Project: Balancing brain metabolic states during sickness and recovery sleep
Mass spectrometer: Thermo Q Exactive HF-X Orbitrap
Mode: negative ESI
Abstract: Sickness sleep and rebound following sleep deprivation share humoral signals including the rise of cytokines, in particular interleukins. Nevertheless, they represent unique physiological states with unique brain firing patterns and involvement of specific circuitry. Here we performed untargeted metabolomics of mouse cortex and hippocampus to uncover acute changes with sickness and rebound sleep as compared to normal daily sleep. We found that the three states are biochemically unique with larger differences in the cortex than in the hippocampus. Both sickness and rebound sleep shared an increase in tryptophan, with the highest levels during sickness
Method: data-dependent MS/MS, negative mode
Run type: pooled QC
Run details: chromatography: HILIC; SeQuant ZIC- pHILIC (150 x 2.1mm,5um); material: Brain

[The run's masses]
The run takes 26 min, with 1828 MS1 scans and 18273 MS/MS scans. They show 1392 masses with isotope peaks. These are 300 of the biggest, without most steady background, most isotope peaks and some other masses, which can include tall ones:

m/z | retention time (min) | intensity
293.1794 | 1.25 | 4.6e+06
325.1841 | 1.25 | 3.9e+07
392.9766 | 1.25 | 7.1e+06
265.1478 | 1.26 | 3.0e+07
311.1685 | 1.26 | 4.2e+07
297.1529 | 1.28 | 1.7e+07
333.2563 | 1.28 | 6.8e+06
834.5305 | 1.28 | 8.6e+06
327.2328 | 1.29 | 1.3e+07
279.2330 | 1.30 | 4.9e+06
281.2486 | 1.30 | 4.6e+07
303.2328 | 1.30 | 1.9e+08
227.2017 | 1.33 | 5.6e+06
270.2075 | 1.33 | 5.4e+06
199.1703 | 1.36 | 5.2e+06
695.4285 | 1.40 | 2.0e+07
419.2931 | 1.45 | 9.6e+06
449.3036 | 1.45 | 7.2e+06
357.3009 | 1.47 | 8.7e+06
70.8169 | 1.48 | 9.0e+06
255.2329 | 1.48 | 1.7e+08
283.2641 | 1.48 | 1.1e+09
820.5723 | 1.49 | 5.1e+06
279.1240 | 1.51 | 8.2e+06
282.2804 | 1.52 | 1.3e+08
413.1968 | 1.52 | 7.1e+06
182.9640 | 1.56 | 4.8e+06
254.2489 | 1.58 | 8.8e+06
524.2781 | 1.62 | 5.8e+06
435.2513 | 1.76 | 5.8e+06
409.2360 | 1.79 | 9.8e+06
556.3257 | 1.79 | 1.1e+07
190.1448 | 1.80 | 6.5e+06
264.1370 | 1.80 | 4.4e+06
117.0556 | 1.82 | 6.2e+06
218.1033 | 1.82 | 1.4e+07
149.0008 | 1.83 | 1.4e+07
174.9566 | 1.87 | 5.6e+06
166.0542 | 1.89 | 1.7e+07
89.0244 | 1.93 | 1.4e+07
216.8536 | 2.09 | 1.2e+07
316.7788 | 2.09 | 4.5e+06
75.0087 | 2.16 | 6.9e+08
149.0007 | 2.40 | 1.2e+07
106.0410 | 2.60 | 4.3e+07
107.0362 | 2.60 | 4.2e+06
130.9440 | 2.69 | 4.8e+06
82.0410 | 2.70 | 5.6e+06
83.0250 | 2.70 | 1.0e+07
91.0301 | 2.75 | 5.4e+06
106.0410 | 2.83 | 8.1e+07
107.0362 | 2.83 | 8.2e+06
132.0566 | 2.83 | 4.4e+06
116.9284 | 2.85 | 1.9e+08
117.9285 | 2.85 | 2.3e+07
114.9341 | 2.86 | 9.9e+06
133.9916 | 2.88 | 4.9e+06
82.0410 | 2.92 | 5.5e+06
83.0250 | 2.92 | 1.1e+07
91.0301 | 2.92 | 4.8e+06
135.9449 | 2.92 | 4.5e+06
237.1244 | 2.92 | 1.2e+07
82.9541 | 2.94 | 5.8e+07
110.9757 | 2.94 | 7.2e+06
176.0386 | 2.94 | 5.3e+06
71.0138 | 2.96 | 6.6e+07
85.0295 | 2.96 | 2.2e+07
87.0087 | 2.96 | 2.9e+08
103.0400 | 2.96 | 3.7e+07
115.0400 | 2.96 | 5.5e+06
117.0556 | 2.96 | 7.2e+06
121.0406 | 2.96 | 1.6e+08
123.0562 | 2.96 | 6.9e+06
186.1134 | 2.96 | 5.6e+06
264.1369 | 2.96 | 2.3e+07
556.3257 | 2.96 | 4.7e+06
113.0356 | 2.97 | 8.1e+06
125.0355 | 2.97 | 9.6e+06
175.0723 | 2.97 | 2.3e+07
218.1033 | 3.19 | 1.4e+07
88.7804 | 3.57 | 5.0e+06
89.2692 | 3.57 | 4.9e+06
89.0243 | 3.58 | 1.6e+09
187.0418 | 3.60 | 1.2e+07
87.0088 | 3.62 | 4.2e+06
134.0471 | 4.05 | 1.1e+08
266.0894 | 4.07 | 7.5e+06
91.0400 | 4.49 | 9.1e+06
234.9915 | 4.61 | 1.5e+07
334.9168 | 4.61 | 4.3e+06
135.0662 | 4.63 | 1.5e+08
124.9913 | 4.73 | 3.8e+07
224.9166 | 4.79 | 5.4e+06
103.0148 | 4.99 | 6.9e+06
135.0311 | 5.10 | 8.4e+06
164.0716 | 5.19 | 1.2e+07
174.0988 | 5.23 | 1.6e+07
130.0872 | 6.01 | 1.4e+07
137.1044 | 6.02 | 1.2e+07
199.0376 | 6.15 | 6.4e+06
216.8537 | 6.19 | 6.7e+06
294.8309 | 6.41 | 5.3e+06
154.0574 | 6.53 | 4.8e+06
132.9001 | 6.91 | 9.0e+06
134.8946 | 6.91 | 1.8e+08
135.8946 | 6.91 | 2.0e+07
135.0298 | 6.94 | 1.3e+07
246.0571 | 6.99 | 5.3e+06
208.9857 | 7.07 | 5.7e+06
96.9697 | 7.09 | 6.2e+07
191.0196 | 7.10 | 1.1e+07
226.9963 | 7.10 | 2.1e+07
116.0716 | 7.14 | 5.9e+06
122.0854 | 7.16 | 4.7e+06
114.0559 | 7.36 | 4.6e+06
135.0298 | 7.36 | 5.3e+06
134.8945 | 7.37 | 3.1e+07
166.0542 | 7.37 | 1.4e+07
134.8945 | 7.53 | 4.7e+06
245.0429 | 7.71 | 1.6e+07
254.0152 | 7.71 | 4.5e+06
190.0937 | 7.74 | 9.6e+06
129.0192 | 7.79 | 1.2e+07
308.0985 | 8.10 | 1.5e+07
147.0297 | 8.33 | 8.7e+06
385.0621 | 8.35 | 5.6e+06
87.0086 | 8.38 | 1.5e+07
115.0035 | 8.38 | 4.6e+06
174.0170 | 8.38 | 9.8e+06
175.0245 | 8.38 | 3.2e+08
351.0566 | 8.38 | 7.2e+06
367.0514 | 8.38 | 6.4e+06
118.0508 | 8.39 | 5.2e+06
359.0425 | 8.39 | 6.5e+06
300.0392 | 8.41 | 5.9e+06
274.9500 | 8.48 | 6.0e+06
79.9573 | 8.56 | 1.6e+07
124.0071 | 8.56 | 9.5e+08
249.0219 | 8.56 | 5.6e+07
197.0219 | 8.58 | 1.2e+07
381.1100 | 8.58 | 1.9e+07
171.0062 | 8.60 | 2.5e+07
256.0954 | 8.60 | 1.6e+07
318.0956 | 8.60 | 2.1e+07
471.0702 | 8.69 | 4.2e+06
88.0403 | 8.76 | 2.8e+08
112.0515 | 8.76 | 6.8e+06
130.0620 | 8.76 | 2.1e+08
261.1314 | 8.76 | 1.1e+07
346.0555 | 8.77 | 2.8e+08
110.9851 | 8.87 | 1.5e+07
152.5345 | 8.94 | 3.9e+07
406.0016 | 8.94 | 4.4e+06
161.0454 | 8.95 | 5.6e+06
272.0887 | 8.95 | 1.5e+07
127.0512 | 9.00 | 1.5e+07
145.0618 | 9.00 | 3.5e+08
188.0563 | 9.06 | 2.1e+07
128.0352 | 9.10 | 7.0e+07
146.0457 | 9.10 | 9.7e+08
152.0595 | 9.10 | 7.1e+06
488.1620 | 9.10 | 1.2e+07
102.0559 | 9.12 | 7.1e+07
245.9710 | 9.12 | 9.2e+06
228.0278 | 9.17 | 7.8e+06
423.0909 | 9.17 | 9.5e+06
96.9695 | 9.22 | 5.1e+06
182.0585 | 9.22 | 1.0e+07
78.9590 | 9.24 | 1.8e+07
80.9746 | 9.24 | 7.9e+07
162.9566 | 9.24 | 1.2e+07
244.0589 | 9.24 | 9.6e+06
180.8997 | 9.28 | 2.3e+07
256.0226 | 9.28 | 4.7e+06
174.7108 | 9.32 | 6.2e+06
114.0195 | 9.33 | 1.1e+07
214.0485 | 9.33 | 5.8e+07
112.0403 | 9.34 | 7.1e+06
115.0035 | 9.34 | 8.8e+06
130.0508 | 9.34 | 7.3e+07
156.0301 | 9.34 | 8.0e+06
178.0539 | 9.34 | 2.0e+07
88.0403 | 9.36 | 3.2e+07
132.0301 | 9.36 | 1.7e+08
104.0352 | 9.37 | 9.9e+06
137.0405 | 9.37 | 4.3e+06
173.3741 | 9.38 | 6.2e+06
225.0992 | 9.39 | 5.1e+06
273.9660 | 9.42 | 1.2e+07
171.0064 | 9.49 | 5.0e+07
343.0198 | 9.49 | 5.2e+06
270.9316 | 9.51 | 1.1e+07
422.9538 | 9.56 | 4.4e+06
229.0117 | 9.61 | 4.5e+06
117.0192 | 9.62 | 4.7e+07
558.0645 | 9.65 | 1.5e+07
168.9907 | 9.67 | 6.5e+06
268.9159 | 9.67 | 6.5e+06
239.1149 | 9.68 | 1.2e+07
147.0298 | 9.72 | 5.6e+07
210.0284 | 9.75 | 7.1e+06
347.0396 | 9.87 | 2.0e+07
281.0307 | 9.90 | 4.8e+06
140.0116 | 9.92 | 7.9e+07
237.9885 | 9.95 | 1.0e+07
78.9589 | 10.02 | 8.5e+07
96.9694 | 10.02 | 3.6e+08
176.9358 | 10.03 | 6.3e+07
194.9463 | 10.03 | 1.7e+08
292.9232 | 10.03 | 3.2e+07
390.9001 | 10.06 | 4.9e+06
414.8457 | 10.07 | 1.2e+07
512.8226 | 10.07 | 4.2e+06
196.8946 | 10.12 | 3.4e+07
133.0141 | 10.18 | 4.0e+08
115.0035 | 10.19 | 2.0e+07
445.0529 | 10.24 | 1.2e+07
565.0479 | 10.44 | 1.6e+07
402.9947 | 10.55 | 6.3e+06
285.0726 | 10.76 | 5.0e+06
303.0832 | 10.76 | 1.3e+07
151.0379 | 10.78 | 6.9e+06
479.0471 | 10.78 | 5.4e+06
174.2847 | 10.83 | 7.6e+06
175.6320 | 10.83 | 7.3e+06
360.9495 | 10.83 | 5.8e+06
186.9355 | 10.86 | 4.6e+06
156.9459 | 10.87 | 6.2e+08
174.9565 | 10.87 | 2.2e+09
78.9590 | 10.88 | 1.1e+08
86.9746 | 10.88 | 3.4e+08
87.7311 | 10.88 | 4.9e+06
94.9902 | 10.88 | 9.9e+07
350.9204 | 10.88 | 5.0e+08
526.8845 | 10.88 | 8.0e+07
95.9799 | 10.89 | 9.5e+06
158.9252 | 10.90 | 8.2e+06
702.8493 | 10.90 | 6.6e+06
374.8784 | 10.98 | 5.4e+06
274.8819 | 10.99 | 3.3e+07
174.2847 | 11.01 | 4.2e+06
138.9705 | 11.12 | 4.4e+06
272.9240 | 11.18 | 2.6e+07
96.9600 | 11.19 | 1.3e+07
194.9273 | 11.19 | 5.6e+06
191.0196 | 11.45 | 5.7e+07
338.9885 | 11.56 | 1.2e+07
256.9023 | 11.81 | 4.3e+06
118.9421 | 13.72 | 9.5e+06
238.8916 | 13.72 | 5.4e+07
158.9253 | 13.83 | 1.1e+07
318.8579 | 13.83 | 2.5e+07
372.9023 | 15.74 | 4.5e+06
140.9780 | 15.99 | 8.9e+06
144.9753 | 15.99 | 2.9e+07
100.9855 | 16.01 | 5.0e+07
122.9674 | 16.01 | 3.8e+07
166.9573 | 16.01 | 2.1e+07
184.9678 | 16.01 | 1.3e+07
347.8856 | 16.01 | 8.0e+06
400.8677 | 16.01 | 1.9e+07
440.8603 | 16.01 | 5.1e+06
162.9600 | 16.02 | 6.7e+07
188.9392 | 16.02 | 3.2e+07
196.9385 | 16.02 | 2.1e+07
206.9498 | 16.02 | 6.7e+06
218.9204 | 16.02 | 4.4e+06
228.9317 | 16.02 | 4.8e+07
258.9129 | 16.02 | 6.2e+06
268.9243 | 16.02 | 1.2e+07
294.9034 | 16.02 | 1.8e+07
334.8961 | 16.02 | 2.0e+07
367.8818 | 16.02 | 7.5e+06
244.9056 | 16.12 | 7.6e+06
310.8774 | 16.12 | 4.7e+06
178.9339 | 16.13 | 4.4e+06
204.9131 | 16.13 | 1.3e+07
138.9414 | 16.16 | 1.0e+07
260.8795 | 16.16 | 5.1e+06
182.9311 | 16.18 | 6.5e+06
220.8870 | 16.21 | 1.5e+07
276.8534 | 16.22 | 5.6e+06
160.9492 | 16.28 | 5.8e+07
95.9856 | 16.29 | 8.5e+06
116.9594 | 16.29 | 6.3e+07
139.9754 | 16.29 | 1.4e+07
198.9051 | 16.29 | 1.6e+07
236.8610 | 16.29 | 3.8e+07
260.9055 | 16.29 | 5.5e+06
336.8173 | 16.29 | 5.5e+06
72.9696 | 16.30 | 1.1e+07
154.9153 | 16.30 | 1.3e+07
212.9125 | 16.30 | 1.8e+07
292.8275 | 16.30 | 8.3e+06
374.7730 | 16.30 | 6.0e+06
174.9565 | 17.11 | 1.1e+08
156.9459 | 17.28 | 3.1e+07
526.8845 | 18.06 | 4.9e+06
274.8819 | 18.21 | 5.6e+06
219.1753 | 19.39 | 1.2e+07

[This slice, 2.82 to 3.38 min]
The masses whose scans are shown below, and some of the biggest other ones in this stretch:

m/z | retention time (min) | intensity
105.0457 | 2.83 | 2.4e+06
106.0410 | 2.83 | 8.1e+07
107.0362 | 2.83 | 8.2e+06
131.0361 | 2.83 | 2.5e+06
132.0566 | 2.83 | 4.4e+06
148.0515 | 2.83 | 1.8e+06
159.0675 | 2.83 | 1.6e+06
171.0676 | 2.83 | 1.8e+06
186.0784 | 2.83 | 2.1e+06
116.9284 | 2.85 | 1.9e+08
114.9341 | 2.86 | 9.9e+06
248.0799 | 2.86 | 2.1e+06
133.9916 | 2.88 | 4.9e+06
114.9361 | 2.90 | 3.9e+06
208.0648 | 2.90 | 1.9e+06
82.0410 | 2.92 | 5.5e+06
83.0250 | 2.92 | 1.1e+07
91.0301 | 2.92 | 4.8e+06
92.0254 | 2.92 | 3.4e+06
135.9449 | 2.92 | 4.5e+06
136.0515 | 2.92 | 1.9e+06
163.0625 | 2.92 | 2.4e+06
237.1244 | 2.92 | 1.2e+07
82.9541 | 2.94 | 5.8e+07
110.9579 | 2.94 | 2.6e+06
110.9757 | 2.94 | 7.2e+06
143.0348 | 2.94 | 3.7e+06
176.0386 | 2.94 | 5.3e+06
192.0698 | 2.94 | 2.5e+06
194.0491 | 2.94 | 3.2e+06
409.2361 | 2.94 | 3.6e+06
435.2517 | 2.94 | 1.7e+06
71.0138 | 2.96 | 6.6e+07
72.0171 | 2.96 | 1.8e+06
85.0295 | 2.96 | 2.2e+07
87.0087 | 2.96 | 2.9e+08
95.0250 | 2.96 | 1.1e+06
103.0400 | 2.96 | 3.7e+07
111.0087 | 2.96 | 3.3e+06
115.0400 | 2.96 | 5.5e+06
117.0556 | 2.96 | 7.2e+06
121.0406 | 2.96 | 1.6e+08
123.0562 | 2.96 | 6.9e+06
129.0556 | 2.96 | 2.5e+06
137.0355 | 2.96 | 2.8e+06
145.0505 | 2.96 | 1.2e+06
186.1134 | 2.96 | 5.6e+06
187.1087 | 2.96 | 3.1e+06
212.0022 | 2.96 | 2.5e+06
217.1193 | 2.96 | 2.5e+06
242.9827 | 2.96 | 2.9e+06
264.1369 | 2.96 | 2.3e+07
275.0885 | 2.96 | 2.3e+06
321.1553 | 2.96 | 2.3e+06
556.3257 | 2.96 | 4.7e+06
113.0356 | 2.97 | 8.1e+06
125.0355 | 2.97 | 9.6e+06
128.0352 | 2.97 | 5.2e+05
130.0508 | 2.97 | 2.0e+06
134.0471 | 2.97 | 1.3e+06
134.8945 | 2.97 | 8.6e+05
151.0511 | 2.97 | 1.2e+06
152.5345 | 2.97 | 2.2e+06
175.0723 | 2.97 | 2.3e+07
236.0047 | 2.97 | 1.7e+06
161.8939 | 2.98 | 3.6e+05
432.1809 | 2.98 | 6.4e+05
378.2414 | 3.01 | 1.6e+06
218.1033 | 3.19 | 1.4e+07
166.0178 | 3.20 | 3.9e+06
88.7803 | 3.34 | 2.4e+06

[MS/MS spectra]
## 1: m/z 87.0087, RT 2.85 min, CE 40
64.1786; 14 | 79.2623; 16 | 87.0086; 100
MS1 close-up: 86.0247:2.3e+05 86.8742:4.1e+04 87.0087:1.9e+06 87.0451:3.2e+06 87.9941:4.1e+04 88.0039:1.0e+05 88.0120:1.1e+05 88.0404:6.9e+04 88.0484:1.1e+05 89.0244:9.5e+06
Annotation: Composition C3H3O3-; not identified further. A better scan would help confirm this. The spectrum may be mixed.

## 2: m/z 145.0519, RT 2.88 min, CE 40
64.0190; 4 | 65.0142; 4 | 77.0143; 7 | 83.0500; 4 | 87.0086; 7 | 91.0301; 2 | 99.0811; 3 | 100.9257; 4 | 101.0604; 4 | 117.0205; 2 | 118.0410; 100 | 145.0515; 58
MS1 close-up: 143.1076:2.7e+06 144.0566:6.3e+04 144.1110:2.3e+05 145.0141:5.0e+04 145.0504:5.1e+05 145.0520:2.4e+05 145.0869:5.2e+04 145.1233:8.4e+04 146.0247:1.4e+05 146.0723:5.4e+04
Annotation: Composition C7H5N4-; not identified further. This ion alone may not settle the call.
Peak assignments: m/z 145.0515 precursor; m/z 118.0410 C6H4N3- (HCN lost); m/z 77.0143 C4HN2- (C3H4N2 lost); m/z 65.0142 C3HN2- (C4H4N2 lost)

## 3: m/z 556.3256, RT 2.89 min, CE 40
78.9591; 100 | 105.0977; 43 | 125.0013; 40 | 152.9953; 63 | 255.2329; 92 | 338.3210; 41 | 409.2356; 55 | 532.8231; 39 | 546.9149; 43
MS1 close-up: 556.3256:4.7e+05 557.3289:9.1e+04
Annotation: Precursor ion composition C25H51NO10P-; no structure assigned.
Peak assignments: m/z 409.2356 C19H38O7P- (C6H13NO3 lost); m/z 255.2329 C16H31O2-; m/z 152.9953 C3H6O5P-; m/z 125.0013 C2H6O4P-; m/z 78.9591 O3P-

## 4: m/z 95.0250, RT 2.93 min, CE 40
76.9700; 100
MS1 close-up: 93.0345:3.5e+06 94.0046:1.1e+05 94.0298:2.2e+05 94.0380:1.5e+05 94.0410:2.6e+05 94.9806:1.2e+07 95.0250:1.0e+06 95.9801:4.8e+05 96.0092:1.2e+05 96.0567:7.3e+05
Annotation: Composition C4H3N2O-; not identified further. This ion alone may not settle the call. Some main peaks are unassigned, so the spectrum may be mixed. The spectrum may be mixed.

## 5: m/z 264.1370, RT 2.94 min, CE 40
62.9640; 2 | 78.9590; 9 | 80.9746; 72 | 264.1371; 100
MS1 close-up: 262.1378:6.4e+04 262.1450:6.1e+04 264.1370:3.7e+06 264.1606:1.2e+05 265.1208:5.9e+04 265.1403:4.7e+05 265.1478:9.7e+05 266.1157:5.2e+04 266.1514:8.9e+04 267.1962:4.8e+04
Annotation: Ion C11H23NO4P-, likely [M-H]- of C11H24NO4P; structure open.
Structure candidates for C11H24NO4P [M-H]-, most likely first: CCCCCCCCCCNC(=O)P(=O)(O)O (in silico) (14%); none of these (86%)
Peak assignments: m/z 264.1371 precursor; m/z 80.9746 H2O3P- (C11H21NO lost); m/z 78.9590 O3P- (C11H23NO lost)

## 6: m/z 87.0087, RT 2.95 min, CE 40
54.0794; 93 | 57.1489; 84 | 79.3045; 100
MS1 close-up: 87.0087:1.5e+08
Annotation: Composition C3H3O3-; not identified further. A better scan would help confirm this. Some main peaks are unassigned, so the spectrum may be mixed.

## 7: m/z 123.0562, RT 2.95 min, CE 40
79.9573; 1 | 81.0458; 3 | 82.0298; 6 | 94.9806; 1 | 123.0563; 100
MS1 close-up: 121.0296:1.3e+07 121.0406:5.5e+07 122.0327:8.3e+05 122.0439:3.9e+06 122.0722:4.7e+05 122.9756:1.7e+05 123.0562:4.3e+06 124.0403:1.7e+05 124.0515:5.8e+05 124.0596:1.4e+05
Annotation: Ion C6H7N2O-, likely [M-H]- of C6H8N2O; structure open.
Peak assignments: m/z 123.0563 precursor; m/z 82.0298 C4H4NO- (C2H3N lost); m/z 81.0458 C4H5N2- (C2H2O lost)

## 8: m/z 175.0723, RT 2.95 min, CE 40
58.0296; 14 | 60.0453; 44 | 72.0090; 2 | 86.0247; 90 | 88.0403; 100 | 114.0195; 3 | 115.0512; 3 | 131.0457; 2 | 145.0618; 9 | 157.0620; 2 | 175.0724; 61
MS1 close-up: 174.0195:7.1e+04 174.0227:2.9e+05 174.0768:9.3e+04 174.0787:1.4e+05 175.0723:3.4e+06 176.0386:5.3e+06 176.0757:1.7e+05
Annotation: Composition C6H11N2O4-; not identified further. Likely class: Carboxylic acids and derivatives.
Peak assignments: m/z 175.0724 precursor; m/z 145.0618 C5H9N2O3- (CH2O lost); m/z 88.0403 C3H6NO2- (C3H5NO2 lost); m/z 86.0247 C3H4NO2- (C3H7NO2 lost); m/z 60.0453 C2H6NO- (C4H5NO3 lost); m/z 58.0296 C2H4NO- (C4H7NO3 lost)

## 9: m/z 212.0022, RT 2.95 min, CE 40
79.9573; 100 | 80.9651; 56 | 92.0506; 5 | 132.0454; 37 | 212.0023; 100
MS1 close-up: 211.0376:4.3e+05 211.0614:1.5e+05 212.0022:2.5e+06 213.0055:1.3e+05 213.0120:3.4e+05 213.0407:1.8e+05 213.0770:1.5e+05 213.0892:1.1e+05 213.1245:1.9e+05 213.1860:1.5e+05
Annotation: [M-H]-, C8H7NO4S, c1(OS(=O)(=O)O)c[nH]c2ccccc12, Indoxyl sulfate [level 2]. Belongs to Organic acids and derivatives / Organic sulfuric acids and derivatives.
Peak assignments: m/z 212.0023 precursor; m/z 132.0454 C8H6NO- (piece *Oc1c[nH]c2ccccc12); m/z 92.0506 C6H6N- (C2O4S lost); m/z 80.9651 HO3S- (C8H5NO lost)

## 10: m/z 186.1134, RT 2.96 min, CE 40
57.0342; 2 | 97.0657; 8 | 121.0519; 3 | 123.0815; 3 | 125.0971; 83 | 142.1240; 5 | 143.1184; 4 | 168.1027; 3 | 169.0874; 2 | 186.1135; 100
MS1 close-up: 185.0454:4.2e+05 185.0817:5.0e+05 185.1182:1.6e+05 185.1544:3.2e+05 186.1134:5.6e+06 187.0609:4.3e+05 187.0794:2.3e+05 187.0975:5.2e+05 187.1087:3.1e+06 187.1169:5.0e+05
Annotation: [M-H]- of C9H17NO3; a weak lead is 9-amino-9-oxononanoic acid, NC(=O)CCCCCCCC(=O)O or something close to it.
Structure candidates for C9H17NO3 [M-H]-, most likely first: 9-amino-9-oxononanoic acid, NC(=O)CCCCCCCC(=O)O (36%); 8-amino-2-methyl-8-oxooctanoic acid, CC(CCCCCC(N)=O)C(=O)O (4%); none of these (60%)
Peak assignments: m/z 186.1135 precursor; m/z 142.1240 C8H16NO- (CO2 lost); m/z 125.0971 C8H13O- (CH3NO2 lost); m/z 97.0657 C6H9O- (C3H7NO2 lost)

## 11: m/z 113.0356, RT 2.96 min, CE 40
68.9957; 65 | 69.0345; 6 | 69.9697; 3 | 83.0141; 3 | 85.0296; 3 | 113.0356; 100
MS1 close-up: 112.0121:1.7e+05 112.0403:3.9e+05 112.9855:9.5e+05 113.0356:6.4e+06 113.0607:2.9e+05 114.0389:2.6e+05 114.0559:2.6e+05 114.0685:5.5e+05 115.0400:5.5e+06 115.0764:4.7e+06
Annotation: Ion C4H5N2O2-, likely [M-H]- of C4H6N2O2; structure open.

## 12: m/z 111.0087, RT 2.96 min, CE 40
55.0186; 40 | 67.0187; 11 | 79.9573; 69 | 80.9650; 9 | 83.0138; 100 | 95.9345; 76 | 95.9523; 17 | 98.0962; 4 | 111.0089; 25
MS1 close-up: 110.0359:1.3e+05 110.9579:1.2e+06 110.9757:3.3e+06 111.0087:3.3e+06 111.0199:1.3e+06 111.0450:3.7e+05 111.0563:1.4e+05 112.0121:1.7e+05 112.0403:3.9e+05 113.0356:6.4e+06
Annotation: Ion C5H3O3-, likely [M-H]- of C5H4O3; structure open. The spectrum may be mixed.

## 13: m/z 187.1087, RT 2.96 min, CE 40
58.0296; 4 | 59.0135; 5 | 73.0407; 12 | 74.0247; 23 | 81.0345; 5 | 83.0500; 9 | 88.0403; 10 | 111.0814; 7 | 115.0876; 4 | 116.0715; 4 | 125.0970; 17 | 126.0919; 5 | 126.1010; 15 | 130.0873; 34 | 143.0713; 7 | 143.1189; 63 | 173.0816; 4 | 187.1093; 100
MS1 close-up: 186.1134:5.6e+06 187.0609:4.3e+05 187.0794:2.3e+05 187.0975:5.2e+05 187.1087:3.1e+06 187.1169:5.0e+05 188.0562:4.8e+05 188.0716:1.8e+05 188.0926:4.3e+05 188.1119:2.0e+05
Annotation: Composition C8H15N2O3-; not identified further. Likely class: Carboxylic acids and derivatives. May be an in-source fragment.
Peak assignments: m/z 187.1093 precursor; m/z 143.1189 C7H15N2O- (CO2 lost); m/z 143.0713 C7H11O3- (CH4N2 lost); m/z 130.0873 C6H12NO2- (C2H3NO lost); m/z 126.0919 C7H12NO- (CH3NO2 lost); m/z 116.0715 C5H10NO2- (C3H5NO lost); m/z 115.0876 C5H11N2O- (C3H4O2 lost); m/z 111.0814 C7H11O- (CH4N2O2 lost); m/z 88.0403 C3H6NO2- (C5H9NO lost); m/z 83.0500 C5H7O- (C3H8N2O2 lost); m/z 81.0345 C5H5O- (C3H10N2O2 lost); m/z 74.0247 C2H4NO2- (C6H11NO lost); m/z 73.0407 C2H5N2O- (C6H10O2 lost); m/z 59.0135 C2H3O2- (C6H12N2O lost); m/z 58.0296 C2H4NO- (C6H11NO2 lost)

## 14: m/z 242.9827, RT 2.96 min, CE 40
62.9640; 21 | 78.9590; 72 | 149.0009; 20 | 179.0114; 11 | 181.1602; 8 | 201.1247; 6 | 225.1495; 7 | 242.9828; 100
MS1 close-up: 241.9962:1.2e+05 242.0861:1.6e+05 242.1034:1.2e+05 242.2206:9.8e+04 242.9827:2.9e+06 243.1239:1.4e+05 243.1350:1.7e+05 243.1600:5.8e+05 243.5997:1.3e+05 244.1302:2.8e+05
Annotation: Candidate ion formulas, none certain: C5H9O7P2- 0.87. If right, neutral C5H10O7P2, [M-H]-. Assuming C5H9O7P2-: fragments: 149.0009 C4H6O4P-, 78.9590 O3P-.

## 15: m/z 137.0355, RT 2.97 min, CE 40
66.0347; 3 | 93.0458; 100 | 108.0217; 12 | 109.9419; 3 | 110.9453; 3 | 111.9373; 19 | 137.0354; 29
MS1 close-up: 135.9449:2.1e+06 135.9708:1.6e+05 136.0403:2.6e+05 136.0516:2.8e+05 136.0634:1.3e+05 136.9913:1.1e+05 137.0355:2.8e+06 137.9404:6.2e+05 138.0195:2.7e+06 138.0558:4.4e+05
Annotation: Composition C6H5N2O2-; not identified further.
Peak assignments: m/z 137.0354 precursor; m/z 93.0458 C5H5N2- (CO2 lost)

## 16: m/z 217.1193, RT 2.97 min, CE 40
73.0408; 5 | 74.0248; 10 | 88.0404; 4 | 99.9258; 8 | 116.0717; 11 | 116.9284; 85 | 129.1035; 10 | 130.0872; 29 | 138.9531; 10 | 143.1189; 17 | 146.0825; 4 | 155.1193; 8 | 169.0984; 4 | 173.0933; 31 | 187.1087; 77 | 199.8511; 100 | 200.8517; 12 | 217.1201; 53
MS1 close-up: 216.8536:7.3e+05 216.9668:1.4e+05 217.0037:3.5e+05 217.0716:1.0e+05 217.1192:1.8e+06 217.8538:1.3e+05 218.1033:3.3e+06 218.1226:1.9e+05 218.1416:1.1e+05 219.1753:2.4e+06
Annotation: Composition C9H17N2O4-; not identified further.

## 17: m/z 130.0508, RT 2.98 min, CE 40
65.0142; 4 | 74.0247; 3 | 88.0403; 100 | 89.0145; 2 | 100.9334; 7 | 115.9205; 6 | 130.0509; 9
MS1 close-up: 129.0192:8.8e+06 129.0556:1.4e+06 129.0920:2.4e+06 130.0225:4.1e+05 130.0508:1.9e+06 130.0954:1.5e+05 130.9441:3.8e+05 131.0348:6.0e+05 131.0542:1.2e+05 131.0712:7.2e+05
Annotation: Composition C5H8NO3-; not identified further. Likely class: Carboxylic acids and derivatives.
Peak assignments: m/z 130.0509 precursor; m/z 88.0403 C3H6NO2- (C2H2O lost)

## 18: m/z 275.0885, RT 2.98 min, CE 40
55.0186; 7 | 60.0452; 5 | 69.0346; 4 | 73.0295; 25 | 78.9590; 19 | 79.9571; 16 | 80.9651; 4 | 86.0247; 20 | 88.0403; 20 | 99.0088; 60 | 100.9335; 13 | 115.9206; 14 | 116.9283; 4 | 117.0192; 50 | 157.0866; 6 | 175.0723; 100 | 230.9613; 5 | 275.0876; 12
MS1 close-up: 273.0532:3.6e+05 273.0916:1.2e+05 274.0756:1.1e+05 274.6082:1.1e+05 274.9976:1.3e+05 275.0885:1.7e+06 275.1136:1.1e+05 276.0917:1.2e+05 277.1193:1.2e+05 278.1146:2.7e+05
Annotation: Composition C10H15N2O7-; not identified further. Likely class: Carboxylic acids and derivatives.
Peak assignments: m/z 275.0876 precursor; m/z 175.0723 C6H11N2O4- (C4H4O3 lost); m/z 157.0866 C8H13O3- (C2H2N2O4 lost); m/z 117.0192 C4H5O4- (C6H10N2O3 lost); m/z 99.0088 C4H3O3- (C6H12N2O4 lost); m/z 88.0403 C3H6NO2- (C7H9NO5 lost); m/z 86.0247 C3H4NO2- (C7H11NO5 lost); m/z 73.0295 C3H5O2-; m/z 60.0452 C2H6NO-; m/z 55.0186 C3H3O-

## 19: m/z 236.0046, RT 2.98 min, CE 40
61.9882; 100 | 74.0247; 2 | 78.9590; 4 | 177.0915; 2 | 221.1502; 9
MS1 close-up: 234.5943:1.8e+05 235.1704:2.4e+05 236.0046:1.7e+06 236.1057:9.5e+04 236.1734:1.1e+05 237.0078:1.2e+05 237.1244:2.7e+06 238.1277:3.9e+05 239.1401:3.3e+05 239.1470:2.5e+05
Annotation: Tentative composition C6H6NO9-.

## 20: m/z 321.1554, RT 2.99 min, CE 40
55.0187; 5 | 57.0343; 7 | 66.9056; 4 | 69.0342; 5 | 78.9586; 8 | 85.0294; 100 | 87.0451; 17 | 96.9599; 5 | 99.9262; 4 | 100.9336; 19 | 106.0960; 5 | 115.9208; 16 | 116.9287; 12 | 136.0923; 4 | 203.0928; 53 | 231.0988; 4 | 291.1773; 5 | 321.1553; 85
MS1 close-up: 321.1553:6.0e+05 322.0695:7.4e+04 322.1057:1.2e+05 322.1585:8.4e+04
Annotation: Tentative composition C14H25O8-.
Peak assignments: m/z 321.1553 precursor; m/z 203.0928 C9H15O5- (C5H10O3 lost); m/z 87.0451 C4H7O2-; m/z 85.0294 C4H5O2-; m/z 69.0342 C4H5O-; m/z 57.0343 C3H5O-; m/z 55.0187 C3H3O-

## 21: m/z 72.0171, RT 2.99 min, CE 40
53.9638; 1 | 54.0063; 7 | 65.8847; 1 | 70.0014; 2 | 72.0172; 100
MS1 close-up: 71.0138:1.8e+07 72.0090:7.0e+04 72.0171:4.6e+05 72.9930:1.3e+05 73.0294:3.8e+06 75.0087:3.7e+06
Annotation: Composition C3H3O2-; not identified further. The selected precursor is its M+1 isotope peak.

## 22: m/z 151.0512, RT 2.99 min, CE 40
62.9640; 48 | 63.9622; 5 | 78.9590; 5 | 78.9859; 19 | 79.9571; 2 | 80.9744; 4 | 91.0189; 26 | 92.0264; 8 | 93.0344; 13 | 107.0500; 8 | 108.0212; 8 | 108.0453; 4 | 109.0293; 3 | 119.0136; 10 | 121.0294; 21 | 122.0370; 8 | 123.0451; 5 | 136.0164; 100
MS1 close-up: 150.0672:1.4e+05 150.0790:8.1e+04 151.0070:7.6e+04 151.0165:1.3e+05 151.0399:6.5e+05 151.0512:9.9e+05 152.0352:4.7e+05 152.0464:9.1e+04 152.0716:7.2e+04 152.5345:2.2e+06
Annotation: Composition C7H7N2O2-; not identified further.

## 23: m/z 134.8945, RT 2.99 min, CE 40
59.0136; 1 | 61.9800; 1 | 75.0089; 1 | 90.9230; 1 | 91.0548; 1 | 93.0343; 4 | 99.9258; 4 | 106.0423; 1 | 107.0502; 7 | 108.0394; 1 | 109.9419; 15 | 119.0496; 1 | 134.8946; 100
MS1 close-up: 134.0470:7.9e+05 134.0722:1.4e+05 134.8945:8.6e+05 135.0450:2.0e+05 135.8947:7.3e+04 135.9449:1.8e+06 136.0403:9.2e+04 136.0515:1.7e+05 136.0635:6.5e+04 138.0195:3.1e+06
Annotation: Unknown.

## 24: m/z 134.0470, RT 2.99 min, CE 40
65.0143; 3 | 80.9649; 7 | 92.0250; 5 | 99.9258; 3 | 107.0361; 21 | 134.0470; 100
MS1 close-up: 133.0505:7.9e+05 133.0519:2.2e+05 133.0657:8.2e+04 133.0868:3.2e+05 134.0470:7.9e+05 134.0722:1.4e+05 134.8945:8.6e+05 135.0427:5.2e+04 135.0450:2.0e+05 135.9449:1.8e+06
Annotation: Composition C5H4N5-; not identified further.
Peak assignments: m/z 134.0470 precursor; m/z 107.0361 C4H3N4- (HCN lost); m/z 92.0250 C4H2N3- (CH2N2 lost); m/z 65.0143 C3HN2- (C2H3N3 lost)

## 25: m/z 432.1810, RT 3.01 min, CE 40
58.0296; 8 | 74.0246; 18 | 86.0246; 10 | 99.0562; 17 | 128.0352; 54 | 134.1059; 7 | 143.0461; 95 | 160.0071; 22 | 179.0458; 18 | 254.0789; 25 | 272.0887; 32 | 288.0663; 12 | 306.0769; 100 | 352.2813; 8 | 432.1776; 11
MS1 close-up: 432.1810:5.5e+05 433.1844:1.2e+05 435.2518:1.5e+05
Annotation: Ion C18H30N3O7S-, likely [M-H]- of C18H31N3O7S; structure open. Likely class: Carboxylic acids and derivatives.
Structure candidates for C18H31N3O7S [M-H]-, most likely first: CCCCCC(CC=O)SCC(NC(=O)CCC(N)C(=O)O)C(=O)NCC(=O)O (11%); CCCCCC(=O)CCSCC(NC(=O)CCC(N)C(=O)O)C(=O)NCC(=O)O (in silico) (11%); none of these (78%)
Peak assignments: m/z 432.1776 precursor; m/z 306.0769 C10H16N3O6S- (C8H14O lost); m/z 288.0663 C10H14N3O5S- (C8H16O2 lost); m/z 272.0887 C10H14N3O6- (C8H16OS lost); m/z 254.0789 C10H12N3O5- (C8H18O2S lost); m/z 179.0458 C8H7N2O3-; m/z 160.0071 C5H6NO3S-; m/z 143.0461 C5H7N2O3-; m/z 128.0352 C5H6NO3-; m/z 99.0562 C4H7N2O-; m/z 86.0246 C3H4NO2-; m/z 74.0246 C2H4NO2-; m/z 58.0296 C2H4NO-

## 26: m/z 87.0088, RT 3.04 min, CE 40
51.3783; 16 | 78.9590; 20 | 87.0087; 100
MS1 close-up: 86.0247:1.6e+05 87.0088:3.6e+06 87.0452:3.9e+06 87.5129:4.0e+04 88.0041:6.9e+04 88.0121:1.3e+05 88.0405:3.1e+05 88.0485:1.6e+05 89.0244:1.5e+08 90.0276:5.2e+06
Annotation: Composition C3H3O3-; not identified further. A better scan would help confirm this. The spectrum may be mixed.

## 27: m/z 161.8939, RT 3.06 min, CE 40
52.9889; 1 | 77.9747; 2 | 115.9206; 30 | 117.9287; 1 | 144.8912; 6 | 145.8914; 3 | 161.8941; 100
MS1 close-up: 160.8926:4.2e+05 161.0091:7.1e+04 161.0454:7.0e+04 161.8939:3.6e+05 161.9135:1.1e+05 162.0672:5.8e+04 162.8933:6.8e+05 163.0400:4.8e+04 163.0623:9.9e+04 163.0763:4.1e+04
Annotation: Reads as inorganic or metal-containing ion.

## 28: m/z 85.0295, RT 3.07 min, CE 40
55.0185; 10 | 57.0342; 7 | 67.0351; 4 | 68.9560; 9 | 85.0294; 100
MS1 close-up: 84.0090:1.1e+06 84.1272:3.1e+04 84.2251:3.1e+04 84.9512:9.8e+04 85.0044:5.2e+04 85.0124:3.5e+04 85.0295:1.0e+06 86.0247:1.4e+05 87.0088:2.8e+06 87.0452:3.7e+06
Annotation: Ion C4H5O2-, likely [M-H]- of C4H6O2; structure open. A better scan would help confirm this.
Structure candidates for C4H6O2 [M-H]-, most likely first: Methacrylic acid, C=C(C)C(=O)O (31%); 1,4-Butynediol, OCC#CCO (15%); Crotonic acid, CC=CC(=O)O (11%); buta-2,3-diene-1,2-diol, C=C=C(O)CO (6%); Cyclopropane carboxylic acid, O=C(O)C1CC1 (4%); none of these (33%)
Peak assignments: m/z 85.0294 precursor; m/z 57.0342 C3H5O- (CO lost); m/z 55.0185 C3H3O- (CH2O lost)

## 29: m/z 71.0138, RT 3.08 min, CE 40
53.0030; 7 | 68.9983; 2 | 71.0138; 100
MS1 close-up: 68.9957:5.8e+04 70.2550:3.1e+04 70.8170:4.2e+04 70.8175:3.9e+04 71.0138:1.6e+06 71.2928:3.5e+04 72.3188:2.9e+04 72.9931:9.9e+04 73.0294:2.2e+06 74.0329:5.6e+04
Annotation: Ion C3H3O2-, likely [M-H]- of C3H4O2; structure open.
Structure candidates for C3H4O2 [M-H]-, most likely first: Acrylic acid, C=CC(=O)O (13%); Malondialdehyde, O=CCC=O (11%); 2-Hydroxyprop-2-enal, C=C(O)C=O (9%); cycloprop-2-ene-1,2-diol, OC1=CC1O (7%); 3-methylideneoxiran-2-ol, C=C1OC1O (5%); none of these (55%)
Peak assignments: m/z 71.0138 precursor; m/z 53.0030 C3HO- (H2O lost)

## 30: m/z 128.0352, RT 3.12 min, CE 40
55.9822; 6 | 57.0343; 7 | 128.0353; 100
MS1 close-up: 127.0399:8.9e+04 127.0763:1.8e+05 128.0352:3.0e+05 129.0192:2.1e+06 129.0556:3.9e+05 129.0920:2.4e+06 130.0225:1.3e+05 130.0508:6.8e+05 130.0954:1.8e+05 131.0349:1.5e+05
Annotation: Composition C5H6NO3-; not identified further. A better scan would help confirm this.
Peak assignments: m/z 128.0353 precursor; m/z 57.0343 C3H5O- (C2HNO2 lost)

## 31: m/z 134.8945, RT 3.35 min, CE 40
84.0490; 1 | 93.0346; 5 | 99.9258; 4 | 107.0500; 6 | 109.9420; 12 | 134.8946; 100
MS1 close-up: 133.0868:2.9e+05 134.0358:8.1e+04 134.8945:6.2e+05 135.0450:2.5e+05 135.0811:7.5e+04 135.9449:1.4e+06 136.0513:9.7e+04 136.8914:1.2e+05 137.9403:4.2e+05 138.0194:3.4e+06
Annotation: Unknown.

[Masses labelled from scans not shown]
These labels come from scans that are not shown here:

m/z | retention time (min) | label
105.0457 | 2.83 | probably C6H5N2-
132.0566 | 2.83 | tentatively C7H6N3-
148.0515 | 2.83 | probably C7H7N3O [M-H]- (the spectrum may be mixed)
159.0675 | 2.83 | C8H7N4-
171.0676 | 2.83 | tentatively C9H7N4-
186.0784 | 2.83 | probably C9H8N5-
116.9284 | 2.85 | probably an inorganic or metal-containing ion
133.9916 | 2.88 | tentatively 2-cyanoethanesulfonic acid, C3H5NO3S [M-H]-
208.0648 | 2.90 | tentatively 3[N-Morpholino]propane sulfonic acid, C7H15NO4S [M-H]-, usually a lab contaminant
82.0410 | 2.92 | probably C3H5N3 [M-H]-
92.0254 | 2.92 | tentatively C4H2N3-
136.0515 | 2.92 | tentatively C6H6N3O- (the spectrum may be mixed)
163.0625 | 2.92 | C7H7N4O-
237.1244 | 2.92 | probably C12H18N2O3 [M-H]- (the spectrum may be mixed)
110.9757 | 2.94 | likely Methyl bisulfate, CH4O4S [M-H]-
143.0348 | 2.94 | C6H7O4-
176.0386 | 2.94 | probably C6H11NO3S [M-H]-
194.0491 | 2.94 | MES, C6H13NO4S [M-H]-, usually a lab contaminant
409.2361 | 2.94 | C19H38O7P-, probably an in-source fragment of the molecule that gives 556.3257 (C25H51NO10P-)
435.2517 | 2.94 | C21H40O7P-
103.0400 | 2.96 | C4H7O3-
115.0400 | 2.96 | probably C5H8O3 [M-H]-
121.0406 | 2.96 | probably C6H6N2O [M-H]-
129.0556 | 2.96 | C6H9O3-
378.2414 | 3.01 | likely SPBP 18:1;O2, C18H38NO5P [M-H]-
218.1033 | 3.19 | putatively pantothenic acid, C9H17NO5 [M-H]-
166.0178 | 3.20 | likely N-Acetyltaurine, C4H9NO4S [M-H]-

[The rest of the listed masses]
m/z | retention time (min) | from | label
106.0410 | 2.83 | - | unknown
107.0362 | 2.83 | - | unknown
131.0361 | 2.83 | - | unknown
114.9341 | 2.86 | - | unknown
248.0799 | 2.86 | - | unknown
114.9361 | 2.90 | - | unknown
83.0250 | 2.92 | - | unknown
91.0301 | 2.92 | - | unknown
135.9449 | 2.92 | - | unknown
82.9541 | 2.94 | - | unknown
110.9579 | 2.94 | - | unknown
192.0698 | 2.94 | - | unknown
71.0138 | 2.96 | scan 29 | probably C3H4O2 [M-H]-
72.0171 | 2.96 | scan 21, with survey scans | probably an isotope peak of 71.0138
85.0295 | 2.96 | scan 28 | probably C4H6O2 [M-H]-
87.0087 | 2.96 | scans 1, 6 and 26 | probably C3H3O3- (the spectrum may be mixed)
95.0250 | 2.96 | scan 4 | probably C4H3N2O- (the spectrum may be mixed)
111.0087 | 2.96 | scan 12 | probably C5H4O3 [M-H]- (the spectrum may be mixed)
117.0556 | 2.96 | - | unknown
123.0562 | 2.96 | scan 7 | probably C6H8N2O [M-H]-
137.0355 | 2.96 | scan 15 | C6H5N2O2-
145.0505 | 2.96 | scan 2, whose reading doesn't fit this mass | unknown
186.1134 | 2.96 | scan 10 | tentatively 9-amino-9-oxononanoic acid or an isomer, C9H17NO3 [M-H]-
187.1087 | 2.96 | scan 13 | C8H15N2O3-
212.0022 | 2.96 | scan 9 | putatively Indoxyl sulfate, C8H7NO4S [M-H]-
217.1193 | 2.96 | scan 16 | probably C9H17N2O4-
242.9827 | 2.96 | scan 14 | unknown
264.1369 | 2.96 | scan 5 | probably C11H24NO4P [M-H]-
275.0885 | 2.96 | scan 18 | C10H15N2O7-
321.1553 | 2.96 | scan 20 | tentatively C14H25O8-
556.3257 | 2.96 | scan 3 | C25H51NO10P-
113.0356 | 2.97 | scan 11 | probably C4H6N2O2 [M-H]-
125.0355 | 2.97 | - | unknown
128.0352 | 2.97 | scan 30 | probably C5H6NO3-
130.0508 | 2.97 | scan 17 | C5H8NO3-
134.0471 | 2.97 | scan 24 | C5H4N5-
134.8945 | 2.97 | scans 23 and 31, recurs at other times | unknown (perhaps background, or a peak's tail)
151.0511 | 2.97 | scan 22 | probably C7H7N2O2-
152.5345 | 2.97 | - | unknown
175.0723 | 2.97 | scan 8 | C6H11N2O4-
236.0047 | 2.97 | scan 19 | tentatively C6H6NO9-
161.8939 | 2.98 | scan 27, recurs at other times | probably an inorganic or metal-containing ion (perhaps background, or a peak's tail)
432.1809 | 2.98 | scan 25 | probably C18H31N3O7S [M-H]-
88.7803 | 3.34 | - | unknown